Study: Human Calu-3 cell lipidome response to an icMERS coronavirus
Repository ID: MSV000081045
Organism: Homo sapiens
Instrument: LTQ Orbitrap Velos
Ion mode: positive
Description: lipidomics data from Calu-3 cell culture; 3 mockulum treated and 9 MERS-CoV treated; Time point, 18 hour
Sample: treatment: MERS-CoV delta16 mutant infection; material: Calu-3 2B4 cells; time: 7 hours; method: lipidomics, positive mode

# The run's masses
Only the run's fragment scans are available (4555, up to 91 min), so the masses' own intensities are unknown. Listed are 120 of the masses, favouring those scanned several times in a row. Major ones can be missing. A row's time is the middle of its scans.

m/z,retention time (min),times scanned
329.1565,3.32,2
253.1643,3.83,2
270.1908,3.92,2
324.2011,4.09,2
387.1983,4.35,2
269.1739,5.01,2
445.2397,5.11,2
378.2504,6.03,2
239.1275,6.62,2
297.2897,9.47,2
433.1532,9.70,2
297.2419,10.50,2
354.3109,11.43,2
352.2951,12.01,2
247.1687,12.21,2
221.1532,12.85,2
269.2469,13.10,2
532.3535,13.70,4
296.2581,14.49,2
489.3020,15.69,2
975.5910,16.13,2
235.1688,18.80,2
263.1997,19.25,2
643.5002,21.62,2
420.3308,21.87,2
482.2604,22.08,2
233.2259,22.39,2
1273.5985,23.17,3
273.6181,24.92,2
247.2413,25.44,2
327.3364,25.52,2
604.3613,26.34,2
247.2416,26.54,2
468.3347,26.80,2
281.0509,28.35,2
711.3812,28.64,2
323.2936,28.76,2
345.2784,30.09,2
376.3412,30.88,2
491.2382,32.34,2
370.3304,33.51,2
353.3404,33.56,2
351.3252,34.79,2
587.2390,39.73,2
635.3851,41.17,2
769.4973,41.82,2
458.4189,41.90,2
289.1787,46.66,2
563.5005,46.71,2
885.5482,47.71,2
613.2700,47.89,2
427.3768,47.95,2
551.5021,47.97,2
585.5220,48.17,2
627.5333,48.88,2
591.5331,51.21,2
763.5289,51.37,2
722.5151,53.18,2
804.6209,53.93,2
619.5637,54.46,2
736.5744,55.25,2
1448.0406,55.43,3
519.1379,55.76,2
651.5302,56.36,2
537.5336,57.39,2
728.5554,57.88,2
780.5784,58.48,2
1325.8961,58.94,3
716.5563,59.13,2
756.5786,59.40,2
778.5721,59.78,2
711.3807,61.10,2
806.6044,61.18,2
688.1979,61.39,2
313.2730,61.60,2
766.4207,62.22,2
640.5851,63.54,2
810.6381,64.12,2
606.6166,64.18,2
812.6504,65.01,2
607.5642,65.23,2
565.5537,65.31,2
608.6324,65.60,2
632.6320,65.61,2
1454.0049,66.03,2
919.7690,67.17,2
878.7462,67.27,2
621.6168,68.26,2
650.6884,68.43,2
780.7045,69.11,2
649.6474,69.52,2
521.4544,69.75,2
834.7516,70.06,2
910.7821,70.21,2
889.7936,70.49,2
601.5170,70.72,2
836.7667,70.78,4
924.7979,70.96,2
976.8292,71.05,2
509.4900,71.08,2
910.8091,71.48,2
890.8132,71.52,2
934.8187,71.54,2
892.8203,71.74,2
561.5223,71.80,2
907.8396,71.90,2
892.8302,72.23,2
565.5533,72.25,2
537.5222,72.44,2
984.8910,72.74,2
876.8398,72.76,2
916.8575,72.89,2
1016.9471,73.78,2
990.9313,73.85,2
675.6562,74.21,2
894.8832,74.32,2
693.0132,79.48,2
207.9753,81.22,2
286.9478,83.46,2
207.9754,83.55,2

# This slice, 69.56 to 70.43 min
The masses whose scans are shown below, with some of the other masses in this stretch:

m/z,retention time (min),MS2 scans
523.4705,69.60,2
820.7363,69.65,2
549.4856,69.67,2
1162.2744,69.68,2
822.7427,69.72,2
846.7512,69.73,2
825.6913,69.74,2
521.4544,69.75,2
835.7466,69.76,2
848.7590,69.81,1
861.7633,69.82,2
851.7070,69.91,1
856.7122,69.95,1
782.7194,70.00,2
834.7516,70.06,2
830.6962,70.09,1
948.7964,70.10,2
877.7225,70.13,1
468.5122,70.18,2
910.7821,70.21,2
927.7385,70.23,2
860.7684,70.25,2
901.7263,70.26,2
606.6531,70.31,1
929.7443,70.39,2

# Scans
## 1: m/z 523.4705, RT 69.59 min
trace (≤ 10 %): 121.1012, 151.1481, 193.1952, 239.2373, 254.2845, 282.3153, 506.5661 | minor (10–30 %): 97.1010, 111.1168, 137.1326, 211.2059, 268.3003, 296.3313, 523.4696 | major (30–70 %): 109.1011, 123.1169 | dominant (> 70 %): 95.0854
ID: Ion formula probably C33H63O4+.
Peak formulas, by exact mass:
  523.4696 C33H63O4+ precursor
  239.2373 C16H31O+
  211.2059 C14H27O+
  151.1481 C11H19+
  137.1326 C10H17+
  123.1169 C9H15+
  111.1168 C8H15+
  109.1011 C8H13+
  97.1010 C7H13+
  95.0854 C7H11+

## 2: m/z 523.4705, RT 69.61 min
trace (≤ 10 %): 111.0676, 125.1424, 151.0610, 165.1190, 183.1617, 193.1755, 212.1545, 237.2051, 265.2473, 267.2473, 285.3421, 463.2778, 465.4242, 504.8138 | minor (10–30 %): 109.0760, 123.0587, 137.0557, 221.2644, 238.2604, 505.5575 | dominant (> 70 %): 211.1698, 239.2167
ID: Composition C33H63O4+; not identified further. A better scan would help confirm this.

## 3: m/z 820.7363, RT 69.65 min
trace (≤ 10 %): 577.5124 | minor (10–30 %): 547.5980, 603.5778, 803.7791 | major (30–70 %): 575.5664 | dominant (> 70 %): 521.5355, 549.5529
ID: Composition C51H98NO6+; not identified further. A better scan would help confirm this.

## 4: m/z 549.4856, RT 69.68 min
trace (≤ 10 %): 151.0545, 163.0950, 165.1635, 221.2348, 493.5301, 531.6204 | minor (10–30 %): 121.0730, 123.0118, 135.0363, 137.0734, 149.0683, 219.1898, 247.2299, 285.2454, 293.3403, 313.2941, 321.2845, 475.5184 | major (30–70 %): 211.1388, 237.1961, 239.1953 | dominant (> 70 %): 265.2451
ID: Ion formula probably C35H65O4+. A better scan would help confirm this.

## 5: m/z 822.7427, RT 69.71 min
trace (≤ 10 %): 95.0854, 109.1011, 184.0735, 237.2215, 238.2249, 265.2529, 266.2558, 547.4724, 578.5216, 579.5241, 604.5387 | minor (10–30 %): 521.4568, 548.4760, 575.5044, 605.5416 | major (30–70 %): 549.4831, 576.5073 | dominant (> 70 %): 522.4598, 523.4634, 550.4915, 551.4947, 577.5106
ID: Ion formula probably C51H98NO6+. What was isolated is the M+2 isotope of that ion.

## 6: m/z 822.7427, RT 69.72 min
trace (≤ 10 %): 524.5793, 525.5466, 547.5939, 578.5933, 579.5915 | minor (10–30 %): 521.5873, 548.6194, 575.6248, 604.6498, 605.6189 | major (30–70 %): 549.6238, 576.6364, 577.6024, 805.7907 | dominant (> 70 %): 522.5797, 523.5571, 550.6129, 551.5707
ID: Ion formula probably C51H98NO6+. What was isolated is the M+2 isotope of that ion.

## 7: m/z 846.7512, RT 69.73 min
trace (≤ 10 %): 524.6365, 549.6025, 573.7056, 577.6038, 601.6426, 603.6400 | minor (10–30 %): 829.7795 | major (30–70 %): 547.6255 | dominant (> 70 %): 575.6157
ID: Ion C53H100NO6+, likely [M+NH4]+ of C53H96O6; structure open. Confidence 0.93. Likely class: Glycerolipids. A better scan would help confirm this.
Peak formulas, by exact mass:
  575.6157 C40H79O+

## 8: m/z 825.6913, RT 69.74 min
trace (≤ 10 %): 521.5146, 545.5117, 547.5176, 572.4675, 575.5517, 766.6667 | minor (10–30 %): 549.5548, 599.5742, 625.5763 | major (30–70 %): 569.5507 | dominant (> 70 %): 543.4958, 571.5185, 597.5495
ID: Composition C51H94NaO6+; not identified further. A better scan would help confirm this.

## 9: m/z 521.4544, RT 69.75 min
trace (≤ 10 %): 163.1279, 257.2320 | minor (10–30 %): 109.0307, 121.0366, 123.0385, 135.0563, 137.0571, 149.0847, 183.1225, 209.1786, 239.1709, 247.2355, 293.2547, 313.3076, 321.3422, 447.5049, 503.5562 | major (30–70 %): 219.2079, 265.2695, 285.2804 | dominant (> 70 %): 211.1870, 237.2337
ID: Composition C33H61O4+; not identified further. A better scan would help confirm this.

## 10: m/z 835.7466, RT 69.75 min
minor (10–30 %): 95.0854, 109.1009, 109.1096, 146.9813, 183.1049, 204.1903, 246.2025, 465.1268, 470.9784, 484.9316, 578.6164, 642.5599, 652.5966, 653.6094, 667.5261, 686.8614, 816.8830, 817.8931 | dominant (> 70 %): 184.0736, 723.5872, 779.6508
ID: Fragments with one fitting formula: 109.1009 C8H13+, 95.0854 C7H11+. No confident formula. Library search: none.

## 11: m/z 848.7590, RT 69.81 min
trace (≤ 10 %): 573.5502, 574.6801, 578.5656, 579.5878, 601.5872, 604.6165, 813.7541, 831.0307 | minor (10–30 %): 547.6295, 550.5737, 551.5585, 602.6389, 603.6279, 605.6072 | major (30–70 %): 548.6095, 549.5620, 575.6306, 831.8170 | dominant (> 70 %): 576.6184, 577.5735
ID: Ion formula probably C53H100NO6+. What was isolated is the M+2 isotope of that ion.

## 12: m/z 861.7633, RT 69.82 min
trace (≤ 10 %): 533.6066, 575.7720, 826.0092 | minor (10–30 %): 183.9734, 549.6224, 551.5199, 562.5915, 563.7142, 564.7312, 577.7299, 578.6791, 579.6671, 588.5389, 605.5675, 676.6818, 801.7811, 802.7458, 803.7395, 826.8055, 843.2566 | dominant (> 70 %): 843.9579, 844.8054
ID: Ion formula probably C53H101N2O6+. This ion alone may not settle the call.

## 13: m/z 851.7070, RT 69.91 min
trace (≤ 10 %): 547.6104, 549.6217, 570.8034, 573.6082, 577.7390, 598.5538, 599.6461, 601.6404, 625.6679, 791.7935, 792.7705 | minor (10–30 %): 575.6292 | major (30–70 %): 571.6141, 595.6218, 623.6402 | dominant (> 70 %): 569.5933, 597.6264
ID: Composition C53H96NaO6+; not identified further. A better scan would help confirm this.

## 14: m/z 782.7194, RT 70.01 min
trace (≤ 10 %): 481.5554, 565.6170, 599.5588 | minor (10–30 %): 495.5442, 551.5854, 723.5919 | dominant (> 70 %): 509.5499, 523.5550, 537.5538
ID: Ion formula probably C48H96NO6+.

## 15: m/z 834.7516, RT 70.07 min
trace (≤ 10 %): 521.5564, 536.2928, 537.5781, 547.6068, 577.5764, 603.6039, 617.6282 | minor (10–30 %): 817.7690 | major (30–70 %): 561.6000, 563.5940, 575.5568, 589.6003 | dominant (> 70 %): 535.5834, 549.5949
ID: Ion formula probably C52H100NO6+. A better scan would help confirm this. Confidence 0.80.
Peak formulas, by exact mass:
  561.6000 C39H77O+
  549.5949 C38H77O+
  535.5834 C37H75O+

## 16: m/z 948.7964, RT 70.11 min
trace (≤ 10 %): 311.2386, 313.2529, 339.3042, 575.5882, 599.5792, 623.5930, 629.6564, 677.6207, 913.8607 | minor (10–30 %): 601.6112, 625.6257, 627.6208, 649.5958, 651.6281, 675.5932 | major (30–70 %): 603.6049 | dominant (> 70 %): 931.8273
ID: Ion formula probably C61H106NO6+.

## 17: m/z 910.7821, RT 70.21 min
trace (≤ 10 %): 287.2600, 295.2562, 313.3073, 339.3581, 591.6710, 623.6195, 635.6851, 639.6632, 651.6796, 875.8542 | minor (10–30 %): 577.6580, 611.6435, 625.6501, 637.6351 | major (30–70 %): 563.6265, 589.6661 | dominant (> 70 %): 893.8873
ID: Ion formula probably C58H104NO6+.

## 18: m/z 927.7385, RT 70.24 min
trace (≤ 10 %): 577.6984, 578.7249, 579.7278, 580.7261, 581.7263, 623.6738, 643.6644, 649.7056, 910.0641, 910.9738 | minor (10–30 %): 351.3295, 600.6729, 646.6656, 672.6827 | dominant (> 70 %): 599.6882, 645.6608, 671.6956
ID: Composition C59H100NaO6+; not identified further. A better scan would help confirm this.

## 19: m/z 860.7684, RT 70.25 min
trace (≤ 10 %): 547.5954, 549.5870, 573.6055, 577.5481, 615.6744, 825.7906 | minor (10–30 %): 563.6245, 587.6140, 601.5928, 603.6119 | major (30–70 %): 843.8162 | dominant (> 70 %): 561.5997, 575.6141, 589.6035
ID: Ion C54H102NO6+, likely [M+NH4]+ of C54H98O6; structure open. A better scan would help confirm this. Confidence 0.76.
Peak formulas, by exact mass:
  601.5928 C41H77O2+
  587.6140 C41H79O+
  575.6141 C40H79O+
  561.5997 C39H77O+

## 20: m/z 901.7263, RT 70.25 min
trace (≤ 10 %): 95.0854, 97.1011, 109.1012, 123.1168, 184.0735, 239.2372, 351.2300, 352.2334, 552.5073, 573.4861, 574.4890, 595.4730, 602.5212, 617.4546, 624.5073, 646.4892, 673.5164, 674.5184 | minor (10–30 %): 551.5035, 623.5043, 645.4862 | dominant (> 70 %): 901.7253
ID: Ion formula probably C57H98NaO6+.
Peak formulas, by exact mass:
  901.7253 C57H98NaO6+ precursor
  673.5164 C43H70NaO4+
  645.4862 C41H66NaO4+
  617.4546 C39H62NaO4+
  351.2300 C22H32NaO2+
  239.2372 C16H31O+
  109.1012 C8H13+
  95.0854 C7H11+

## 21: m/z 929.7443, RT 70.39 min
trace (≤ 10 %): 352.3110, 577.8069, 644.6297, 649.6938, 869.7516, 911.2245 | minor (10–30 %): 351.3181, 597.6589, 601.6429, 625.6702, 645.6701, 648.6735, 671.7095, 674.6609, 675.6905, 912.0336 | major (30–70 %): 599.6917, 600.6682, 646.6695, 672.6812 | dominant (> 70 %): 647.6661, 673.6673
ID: Ion formula probably C59H100NaO6+. What was isolated is the M+2 isotope of that ion.

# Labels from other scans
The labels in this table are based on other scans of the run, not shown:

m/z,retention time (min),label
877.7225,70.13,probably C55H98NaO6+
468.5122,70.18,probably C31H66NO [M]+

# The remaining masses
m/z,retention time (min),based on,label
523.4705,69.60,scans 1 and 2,tentatively C33H63O4+
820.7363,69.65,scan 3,probably C51H98NO6+
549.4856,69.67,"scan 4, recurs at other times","tentatively C35H65O4+ (perhaps background, or a peak's tail)"
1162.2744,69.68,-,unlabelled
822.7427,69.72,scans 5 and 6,perhaps an isotope peak of C51H98NO6+
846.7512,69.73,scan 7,probably C53H96O6 [M+NH4]+
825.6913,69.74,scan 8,probably C51H94NaO6+
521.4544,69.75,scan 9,probably C33H61O4+
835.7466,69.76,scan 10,unlabelled
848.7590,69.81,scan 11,perhaps an isotope peak of C53H100NO6+
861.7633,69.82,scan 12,tentatively C53H101N2O6+
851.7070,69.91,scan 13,probably C53H96NaO6+
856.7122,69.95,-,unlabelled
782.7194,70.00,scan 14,tentatively C48H96NO6+
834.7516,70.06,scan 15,tentatively C52H100NO6+
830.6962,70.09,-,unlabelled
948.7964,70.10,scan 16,tentatively C61H106NO6+
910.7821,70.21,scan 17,tentatively C58H104NO6+
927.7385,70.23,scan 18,probably C59H100NaO6+
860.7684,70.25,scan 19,probably C54H98O6 [M+NH4]+
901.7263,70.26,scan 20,tentatively C57H98NaO6+
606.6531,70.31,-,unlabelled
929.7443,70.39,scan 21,perhaps an isotope peak of C59H100NaO6+